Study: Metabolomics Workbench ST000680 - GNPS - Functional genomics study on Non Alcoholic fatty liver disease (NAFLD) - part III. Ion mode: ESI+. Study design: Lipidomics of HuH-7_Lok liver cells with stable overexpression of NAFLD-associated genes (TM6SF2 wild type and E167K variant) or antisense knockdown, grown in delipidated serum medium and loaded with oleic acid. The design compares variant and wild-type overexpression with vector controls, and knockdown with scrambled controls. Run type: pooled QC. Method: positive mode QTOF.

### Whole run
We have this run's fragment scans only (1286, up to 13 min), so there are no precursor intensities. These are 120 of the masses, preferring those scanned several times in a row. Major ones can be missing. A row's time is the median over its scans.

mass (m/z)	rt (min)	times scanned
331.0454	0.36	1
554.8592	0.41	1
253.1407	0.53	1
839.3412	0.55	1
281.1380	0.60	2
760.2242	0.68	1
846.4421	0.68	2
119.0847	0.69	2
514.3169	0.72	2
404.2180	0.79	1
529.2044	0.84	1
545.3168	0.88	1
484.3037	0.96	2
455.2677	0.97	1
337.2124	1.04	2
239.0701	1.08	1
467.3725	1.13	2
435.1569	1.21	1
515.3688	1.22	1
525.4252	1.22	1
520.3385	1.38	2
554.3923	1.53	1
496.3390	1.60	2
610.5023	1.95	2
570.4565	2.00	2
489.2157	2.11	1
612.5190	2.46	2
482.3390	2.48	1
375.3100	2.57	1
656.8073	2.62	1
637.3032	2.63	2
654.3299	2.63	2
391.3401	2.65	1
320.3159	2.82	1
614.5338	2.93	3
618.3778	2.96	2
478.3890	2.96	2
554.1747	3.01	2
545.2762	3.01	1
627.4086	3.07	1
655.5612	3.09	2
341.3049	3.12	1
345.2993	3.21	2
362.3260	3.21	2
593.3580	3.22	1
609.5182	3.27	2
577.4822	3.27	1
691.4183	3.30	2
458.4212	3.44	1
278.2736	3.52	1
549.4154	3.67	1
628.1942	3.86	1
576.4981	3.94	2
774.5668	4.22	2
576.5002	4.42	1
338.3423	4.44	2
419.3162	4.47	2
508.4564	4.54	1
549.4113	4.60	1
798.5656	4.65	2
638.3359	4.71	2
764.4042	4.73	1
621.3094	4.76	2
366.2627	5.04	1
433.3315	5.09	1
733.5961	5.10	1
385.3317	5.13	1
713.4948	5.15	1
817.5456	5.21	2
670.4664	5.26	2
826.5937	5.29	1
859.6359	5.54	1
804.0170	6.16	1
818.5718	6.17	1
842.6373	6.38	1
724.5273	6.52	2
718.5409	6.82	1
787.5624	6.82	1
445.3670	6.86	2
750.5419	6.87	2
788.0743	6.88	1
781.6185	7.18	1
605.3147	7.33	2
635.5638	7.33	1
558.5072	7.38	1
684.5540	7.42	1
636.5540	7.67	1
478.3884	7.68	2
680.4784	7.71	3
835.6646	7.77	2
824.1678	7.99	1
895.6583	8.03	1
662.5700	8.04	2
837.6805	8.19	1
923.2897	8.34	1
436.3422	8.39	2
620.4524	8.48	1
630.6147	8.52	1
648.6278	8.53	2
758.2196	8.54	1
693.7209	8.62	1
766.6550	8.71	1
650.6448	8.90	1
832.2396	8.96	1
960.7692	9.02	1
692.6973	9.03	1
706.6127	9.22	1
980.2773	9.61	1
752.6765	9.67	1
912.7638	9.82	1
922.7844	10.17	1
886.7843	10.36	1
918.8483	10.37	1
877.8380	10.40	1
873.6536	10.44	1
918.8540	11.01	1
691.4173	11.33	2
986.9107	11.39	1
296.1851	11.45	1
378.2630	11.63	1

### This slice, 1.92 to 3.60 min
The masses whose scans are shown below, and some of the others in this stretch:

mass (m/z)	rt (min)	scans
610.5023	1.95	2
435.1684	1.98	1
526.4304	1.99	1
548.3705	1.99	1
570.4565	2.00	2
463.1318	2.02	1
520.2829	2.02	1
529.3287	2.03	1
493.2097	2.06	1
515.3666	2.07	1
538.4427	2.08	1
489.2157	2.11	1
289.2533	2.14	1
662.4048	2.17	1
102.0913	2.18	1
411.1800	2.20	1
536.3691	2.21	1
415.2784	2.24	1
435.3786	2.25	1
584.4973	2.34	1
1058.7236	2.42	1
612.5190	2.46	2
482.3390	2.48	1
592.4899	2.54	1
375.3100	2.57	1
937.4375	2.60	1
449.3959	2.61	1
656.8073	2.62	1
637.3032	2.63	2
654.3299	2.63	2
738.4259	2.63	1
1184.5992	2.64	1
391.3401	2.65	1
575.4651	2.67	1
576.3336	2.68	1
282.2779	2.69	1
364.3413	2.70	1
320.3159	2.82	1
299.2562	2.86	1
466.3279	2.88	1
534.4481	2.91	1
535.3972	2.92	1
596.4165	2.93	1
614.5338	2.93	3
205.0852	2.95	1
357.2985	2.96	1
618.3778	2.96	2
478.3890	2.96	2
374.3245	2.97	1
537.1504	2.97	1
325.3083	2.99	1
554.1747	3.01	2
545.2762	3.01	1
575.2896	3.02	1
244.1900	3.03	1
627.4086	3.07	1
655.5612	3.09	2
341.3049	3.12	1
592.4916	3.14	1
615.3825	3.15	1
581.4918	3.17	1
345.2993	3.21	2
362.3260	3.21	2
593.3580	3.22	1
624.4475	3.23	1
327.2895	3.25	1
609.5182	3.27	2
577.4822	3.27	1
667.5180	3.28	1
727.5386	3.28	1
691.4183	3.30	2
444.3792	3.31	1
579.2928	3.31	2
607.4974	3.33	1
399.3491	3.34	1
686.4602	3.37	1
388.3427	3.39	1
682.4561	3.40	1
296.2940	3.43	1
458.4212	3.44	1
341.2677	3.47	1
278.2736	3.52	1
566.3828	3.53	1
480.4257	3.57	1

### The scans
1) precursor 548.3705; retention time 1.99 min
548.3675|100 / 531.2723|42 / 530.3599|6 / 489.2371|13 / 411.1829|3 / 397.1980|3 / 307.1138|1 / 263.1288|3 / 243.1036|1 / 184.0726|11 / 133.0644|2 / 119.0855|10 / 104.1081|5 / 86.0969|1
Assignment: Composition C28H55NO7P+; not identified further.

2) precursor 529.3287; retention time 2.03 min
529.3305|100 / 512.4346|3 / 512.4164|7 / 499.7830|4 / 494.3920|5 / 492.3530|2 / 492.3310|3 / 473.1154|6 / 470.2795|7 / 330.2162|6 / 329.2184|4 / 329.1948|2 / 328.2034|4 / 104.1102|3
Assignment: No formula scored well. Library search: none.

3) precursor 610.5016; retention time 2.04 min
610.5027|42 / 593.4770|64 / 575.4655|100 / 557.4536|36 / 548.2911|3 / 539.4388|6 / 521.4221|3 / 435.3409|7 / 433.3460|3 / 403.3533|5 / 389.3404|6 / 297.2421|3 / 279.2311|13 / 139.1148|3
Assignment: Ion C36H68NO6+, likely [M+NH4]+ of C36H64O6; structure open. (p = 0.97).
Assigned peaks: 610.5027: C36H68NO6+ precursor; 593.4770: C36H65O6+ (loss of NH3); 575.4655: C36H63O5+ (loss of H2O + NH3); 557.4536: C36H61O4+ (loss of 2 H2O + NH3); 389.3404: C26H45O2+; 279.2311: C18H31O2+

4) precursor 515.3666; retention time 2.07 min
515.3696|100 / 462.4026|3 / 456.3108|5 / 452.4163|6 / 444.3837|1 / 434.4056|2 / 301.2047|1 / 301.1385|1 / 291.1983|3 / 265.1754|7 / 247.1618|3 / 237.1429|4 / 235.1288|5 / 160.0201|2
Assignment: No formula scored well. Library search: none.

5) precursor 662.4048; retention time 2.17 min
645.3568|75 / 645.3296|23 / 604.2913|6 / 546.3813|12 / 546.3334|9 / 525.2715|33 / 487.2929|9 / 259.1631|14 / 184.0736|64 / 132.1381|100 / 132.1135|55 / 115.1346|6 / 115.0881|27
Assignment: Low-mass fragments fit 132.1381 C7H18NO+, 132.1135 C5H14N3O+. No formula scored well. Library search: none.

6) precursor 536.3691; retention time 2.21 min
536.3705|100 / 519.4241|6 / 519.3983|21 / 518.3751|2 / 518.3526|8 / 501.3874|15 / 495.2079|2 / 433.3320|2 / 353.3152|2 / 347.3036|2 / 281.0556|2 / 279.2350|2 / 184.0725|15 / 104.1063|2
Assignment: LPC 19:1, C27H54NO7P, [M+H]+; lysophosphatidylcholine by its class-specific fragments. The chain is known only by its carbons and double bonds.
Assigned peaks: 536.3705: C27H55NO7P+ precursor; 433.3320: C27H45O4+; 184.0725: C5H15NO4P+; 104.1063: C5H14NO+

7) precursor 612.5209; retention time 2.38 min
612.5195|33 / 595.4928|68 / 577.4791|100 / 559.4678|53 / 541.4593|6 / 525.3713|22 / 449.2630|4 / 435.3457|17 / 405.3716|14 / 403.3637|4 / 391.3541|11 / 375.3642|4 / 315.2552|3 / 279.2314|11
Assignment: Ion formula probably C36H70NO6+. This spectrum alone may not be enough to confirm it.

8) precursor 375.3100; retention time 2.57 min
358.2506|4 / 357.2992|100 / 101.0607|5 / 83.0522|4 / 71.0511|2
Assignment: Ion C21H43O5+, likely [M+H]+ of C21H42O5; structure open. A better scan would help confirm this. (p = 0.92).
Ranked candidates for C21H42O5 [M+H]+: [3-hydroxy-2,2-bis(hydroxymethyl)propyl] hexadecanoate, CCCCCCCCCCCCCCCC(=O)OCC(CO)(CO)CO, p=18%; not listed, p=82%
Assigned peaks: 357.2992: C21H41O4+ (loss of H2O)

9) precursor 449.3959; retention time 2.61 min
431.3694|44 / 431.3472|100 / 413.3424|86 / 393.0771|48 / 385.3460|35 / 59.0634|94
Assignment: Ion formula probably C24H53N2O5+. Another ion of the same compound would help confirm this.

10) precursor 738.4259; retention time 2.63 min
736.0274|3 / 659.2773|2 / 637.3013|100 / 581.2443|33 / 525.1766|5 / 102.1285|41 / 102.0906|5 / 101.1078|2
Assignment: Ion C41H53FN9O3+; neutral C41H52FN9O3, RDBE 20; structure open.
Assigned peaks: 637.3013: C35H38FN8O3+; 581.2443: C31H30FN8O3+; 525.1766: C27H22FN8O3+; 102.1285: C6H16N+; 102.0906: C5H12NO+

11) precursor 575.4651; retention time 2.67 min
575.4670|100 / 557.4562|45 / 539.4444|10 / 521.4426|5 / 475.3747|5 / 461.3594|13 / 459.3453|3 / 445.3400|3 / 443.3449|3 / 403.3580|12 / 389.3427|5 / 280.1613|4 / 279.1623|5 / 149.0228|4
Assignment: Precursor loses H2O to 557.4562, 2 H2O to 539.4444. No formula scored well. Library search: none.

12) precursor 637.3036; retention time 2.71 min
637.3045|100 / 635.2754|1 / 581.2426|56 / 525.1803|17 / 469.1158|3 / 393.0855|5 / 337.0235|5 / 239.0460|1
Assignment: Ion formula probably C33H51O8P2+. Another ion of the same compound would help confirm this. (p = 0.76).
Assigned peaks: 637.3045: C33H51O8P2+ precursor; 581.2426: C29H43O8P2+ (loss of C4H8); 525.1803: C25H35O8P2+; 469.1158: C21H27O8P2+; 393.0855: C15H23O8P2+; 337.0235: C11H15O8P2+

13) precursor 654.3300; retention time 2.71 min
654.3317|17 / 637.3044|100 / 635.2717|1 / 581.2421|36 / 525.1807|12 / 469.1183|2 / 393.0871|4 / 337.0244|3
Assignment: Tentatively CC(C)(C)c1ccc(OP2(=O)OCC3(CO2)COP(=O)(Oc2ccc(C(C)(C)C)cc2C(C)(C)C)OC3)c(C(C)(C)C)c1 (C33H50O8P2, [M+NH4]+). (p = 0.63).
Ranked candidates for C33H50O8P2 [M+NH4]+: CC(C)(C)c1ccc(OP2(=O)OCC3(CO2)COP(=O)(Oc2ccc(C(C)(C)C)cc2C(C)(C)C)OC3)c(C(C)(C)C)c1, p=63%; not listed, p=37%
Assigned peaks: 654.3317: C33H54NO8P2+ precursor; 637.3044: C33H51O8P2+ (loss of NH3); 581.2421: C29H43O8P2+ (loss of C4H11N); 525.1807: C25H35O8P2+

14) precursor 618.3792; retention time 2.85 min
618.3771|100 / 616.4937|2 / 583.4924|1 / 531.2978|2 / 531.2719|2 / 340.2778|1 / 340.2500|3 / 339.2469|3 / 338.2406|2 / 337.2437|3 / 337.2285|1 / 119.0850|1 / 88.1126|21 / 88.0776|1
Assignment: Low-mass fragments fit 119.0850 C9H11+, 88.1126 C5H14N+. No formula scored well. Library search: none.

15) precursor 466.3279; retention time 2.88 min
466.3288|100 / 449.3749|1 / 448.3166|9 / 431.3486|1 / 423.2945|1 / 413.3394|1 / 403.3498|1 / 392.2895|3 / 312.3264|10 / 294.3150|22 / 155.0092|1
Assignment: Ion C23H49NO6P+, likely [M+H]+ of C23H48NO6P; structure open. (p = 0.98). Class: Glycerophospholipids.
Assigned peaks: 466.3288: C23H49NO6P+ precursor; 448.3166: C23H47NO5P+ (loss of H2O); 312.3264: C20H42NO+; 294.3150: C20H40N+

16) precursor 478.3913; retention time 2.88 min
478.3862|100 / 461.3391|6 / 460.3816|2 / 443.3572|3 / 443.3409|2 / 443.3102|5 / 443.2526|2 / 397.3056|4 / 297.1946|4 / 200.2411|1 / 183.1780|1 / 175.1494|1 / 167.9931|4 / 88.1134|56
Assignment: Ion formula probably C29H52NO4+. A better scan would help confirm this.

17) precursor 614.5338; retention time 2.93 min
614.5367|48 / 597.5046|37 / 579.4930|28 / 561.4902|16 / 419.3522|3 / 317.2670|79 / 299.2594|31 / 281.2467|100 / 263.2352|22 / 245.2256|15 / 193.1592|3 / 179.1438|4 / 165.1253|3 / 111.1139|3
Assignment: Ion C36H72NO6+, likely [M+NH4]+ of C36H68O6; structure open. (p = 0.91).
Assigned peaks: 614.5367: C36H72NO6+ precursor; 561.4902: C36H65O4+ (loss of 2 H2O + NH3); 317.2670: C18H37O4+; 299.2594: C18H35O3+; 281.2467: C18H33O2+; 245.2256: C18H29+

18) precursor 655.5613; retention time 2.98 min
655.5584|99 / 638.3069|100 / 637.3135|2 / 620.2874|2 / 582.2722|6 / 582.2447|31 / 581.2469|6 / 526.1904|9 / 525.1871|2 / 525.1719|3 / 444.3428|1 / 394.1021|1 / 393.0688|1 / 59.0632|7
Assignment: Composition C38H75N2O6+; not identified further. Another ion of the same compound would help confirm this. Much of the strong signal is not assigned to this ion.

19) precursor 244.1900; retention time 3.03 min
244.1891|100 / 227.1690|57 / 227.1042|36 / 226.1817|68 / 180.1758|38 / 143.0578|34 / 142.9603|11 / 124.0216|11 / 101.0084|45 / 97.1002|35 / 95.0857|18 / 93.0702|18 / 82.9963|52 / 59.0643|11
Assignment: Ion formula probably C13H26NO3+.

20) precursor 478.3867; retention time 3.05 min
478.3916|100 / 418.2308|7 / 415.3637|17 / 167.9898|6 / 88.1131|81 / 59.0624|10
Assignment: Ion formula probably C29H52NO4+. A better scan would help confirm this.

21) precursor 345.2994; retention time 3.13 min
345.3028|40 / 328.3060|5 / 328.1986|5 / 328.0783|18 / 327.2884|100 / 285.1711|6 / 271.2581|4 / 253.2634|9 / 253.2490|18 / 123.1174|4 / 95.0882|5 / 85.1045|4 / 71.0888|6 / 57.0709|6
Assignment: Tentatively the lipid MG 17:0 (C20H40O4, [M+H]+). A better scan would help confirm this. (p = 0.59).
Assigned peaks: 345.3028: C20H41O4+ precursor; 327.2884: C20H39O3+ (loss of H2O); 123.1174: C9H15+; 57.0709: C4H9+

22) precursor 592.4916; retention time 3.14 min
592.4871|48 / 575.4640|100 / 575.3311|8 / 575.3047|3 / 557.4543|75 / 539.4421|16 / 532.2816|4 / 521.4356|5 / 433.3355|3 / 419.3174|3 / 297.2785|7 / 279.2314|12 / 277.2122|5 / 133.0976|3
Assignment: Ion C36H66NO5+, likely [M+NH4]+ of C36H62O5; structure open. (p = 0.88).
Assigned peaks: 592.4871: C36H66NO5+ precursor; 575.4640: C36H63O5+ (loss of NH3); 557.4543: C36H61O4+ (loss of H2O + NH3); 521.4356: C36H57O2+; 297.2785: C19H37O2+; 279.2314: C18H31O2+

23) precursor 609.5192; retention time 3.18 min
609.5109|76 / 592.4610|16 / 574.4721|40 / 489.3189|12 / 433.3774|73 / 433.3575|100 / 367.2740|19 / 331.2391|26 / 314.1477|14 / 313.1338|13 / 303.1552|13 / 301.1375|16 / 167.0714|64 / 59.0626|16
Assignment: Ion formula probably C36H69N2O5+. Another ion of the same compound would help confirm this.

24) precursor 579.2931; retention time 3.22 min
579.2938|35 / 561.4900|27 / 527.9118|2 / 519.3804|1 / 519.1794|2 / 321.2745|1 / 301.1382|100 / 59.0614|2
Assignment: Ion formula probably C32H44NaO8+. A better scan would help confirm this.

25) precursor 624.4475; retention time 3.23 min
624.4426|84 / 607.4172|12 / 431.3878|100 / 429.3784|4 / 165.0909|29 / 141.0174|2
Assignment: Candidate ion formulas, none certain: C35H62NO8+ 0.86. Top candidate: [M+NH4]+ of C35H58O8. If C35H62NO8+: fragment formulas: 607.4172 C35H59O8+, 431.3878 C29H51O2+, 165.0909 C10H13O2+. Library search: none.

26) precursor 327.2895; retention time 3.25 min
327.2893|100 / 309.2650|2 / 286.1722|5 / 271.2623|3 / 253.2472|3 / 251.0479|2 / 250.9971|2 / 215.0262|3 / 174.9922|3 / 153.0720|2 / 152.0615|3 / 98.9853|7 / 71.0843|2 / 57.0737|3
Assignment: Ion formula probably C20H39O3+. Another ion of the same compound would help confirm this.

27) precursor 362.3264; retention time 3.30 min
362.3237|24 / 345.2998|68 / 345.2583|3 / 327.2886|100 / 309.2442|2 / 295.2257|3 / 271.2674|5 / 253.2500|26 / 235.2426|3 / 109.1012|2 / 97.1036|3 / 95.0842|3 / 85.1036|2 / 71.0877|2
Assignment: Elutes with scan 21, and together they fit one molecule, C20H40O4, as [M+H]+ there and [M+NH4]+ here. Likely the lipid MG 17:0 (C20H40O4, [M+NH4]+). (p = 0.83).
Assigned peaks: 362.3237: C20H44NO4+ precursor; 345.2998: C20H41O4+ (loss of NH3); 327.2886: C20H39O3+ (loss of H2O + NH3)

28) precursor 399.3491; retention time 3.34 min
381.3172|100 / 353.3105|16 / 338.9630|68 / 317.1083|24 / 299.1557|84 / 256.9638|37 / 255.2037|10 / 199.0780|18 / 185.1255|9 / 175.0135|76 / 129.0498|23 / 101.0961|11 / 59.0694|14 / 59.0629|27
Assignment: Low-mass fragments fit 101.0961 C6H13O+. No formula scored well. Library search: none.

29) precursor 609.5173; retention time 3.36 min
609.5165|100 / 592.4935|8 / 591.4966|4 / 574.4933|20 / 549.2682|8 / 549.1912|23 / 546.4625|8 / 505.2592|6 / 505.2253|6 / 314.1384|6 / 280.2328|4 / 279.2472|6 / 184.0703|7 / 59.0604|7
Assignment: Precursor loses NH3 to 592.4935. Low-mass fragments fit 59.0604 C2H7N2+. No formula scored well. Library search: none.

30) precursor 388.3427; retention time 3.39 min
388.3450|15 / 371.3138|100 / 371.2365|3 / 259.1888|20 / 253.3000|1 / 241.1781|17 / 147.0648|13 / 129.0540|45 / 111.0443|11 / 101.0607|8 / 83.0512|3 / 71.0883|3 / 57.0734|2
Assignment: Likely Di(2-ethylhexyl) adipate, CCCCC(CC)COC(=O)CCCCC(=O)OCC(CC)CCCC (C22H42O4, [M+NH4]+). (p = 0.85).
Ranked candidates for C22H42O4 [M+NH4]+: Di(2-ethylhexyl) adipate, CCCCC(CC)COC(=O)CCCCC(=O)OCC(CC)CCCC, p=85%; Dioctyl adipate, CCCCCCCCOC(=O)CCCCC(=O)OCCCCCCCC, p=7%; not listed, p=8%
Assigned peaks: 388.3450: C22H46NO4+ precursor; 371.3138: C22H43O4+ (loss of NH3); 147.0648: C6H11O4+; 129.0540: C6H9O3+; 111.0443: C6H7O2+

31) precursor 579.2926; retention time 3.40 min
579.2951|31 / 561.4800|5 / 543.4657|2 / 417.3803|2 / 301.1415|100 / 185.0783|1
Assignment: Composition C32H44NaO8+; not identified further. (p = 0.96).
Assigned peaks: 579.2951: C32H44NaO8+ precursor; 301.1415: C16H22NaO4+

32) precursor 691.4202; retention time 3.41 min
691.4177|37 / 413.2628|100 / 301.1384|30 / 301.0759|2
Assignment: Composition C40H60NaO8+; not identified further. A better scan would help confirm this.

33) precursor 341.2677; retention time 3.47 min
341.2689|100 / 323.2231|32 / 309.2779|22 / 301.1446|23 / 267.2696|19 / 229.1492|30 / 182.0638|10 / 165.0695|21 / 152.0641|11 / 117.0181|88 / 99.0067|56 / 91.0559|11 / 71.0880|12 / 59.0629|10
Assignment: Ion C20H37O4+, likely [M+H]+ of C20H36O4; structure open.

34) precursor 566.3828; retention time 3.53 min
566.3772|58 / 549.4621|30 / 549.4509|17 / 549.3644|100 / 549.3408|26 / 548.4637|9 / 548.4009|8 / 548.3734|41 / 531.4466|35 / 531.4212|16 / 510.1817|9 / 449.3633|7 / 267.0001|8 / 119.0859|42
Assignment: Precursor loses H2O to 548.3734. Low-mass fragments fit 119.0859 C9H11+. No formula scored well. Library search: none.

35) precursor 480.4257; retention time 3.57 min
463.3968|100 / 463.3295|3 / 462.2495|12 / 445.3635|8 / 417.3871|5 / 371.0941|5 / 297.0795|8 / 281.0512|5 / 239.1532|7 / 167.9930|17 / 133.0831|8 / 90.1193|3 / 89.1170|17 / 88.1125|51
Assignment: Ion formula probably C26H58NO6+. (p = 0.89).
Assigned peaks: 463.3968: C26H55O6+ (loss of NH3)

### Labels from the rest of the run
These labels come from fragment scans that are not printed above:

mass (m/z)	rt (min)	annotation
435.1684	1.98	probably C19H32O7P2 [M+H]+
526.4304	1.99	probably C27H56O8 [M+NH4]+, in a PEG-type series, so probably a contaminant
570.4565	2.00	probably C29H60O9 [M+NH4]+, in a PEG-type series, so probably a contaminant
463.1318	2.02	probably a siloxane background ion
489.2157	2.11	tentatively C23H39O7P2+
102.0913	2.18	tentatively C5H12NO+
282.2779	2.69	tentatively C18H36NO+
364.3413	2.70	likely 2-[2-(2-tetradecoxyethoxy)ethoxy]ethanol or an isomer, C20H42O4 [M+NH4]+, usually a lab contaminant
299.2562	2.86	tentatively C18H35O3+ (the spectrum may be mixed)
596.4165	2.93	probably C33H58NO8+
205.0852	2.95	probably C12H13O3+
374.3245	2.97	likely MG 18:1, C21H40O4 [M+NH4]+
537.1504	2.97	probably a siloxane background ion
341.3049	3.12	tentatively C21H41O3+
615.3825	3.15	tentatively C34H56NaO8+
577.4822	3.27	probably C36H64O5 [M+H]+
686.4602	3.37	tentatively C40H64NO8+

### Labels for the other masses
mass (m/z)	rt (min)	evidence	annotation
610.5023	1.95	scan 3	probably C36H64O6 [M+NH4]+
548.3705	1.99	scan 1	probably C28H55NO7P+
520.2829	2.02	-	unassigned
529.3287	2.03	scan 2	unassigned
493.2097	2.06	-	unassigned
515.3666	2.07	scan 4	unassigned
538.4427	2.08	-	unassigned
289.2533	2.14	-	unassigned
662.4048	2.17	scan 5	unassigned
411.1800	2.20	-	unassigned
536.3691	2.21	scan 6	LPC 19:1, C27H54NO7P [M+H]+
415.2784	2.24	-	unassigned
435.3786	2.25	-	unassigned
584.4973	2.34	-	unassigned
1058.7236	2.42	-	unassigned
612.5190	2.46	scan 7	tentatively C36H70NO6+
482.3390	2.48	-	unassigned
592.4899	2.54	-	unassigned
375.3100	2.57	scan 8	probably C21H42O5 [M+H]+
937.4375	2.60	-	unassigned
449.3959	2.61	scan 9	tentatively C24H53N2O5+
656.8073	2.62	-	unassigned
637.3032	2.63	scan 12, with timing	probably [M+H]+ of the molecule that gives 654.3299 (C33H50O8P2), usually a lab contaminant
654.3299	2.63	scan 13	tentatively CC(C)(C)c1ccc(OP2(=O)OCC3(CO2)COP(=O)(Oc2ccc(C(C)(C)C)cc2C(C)(C)C)OC3)c(C(C)(C)C)c1, C33H50O8P2 [M+NH4]+, usually a lab contaminant
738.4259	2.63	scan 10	C41H53FN9O3+
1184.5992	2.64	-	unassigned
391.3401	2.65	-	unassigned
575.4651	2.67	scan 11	unassigned
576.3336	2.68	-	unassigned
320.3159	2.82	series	probably a PEG-type polymer or detergent, one of a series with steps of C2H4O
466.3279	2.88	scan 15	probably C23H48NO6P [M+H]+
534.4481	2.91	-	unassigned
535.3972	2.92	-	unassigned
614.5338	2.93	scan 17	probably C36H68O6 [M+NH4]+
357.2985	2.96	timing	probably [M+H]+ of the molecule that gives 374.3245 (likely MG 18:1)
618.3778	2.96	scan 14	unassigned
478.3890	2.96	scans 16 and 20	tentatively C29H52NO4+
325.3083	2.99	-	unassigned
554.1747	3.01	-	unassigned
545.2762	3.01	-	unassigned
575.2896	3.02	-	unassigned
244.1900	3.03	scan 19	tentatively C13H26NO3+
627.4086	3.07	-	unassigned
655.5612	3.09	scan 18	probably C38H75N2O6+ (the spectrum may be mixed)
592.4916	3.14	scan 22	probably C36H62O5 [M+NH4]+
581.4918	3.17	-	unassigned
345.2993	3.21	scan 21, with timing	probably [M+H]+ of the molecule that gives 362.3260 (likely MG 17:0)
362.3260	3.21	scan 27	likely MG 17:0, C20H40O4 [M+NH4]+
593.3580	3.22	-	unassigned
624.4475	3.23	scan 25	unassigned
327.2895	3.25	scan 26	tentatively C20H39O3+
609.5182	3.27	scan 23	tentatively C36H69N2O5+
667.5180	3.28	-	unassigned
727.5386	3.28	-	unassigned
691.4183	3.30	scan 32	probably C40H60NaO8+
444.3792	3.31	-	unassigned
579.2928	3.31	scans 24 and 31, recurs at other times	tentatively C32H44NaO8+ (perhaps background, or a peak's tail)
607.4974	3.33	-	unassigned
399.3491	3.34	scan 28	unassigned
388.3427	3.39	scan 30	likely Di(2-ethylhexyl) adipate, C22H42O4 [M+NH4]+, usually a lab contaminant
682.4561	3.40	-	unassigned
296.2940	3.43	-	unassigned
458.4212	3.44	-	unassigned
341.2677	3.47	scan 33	probably C20H36O4 [M+H]+
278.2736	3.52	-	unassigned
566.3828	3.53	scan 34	unassigned
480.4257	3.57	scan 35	tentatively C26H58NO6+

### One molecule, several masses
- At 2.63 min, 2 masses probably come from one molecule, tentatively CC(C)(C)c1ccc(OP2(=O)OCC3(CO2)COP(=O)(Oc2ccc(C(C)(C)C)cc2C(C)(C)C)OC3)c(C(C)(C)C)c1 (C33H50O8P2), usually a lab contaminant: 654.3299 [M+NH4]+ and 637.3032 [M+H]+.
- At 2.97 min, 2 masses probably come from one molecule, likely MG 18:1 (C21H40O4): 374.3245 [M+NH4]+ and 357.2985 [M+H]+.
- At 3.21 min, 2 masses probably come from one molecule, likely MG 17:0 (C20H40O4): 362.3260 [M+NH4]+ and 345.2993 [M+H]+.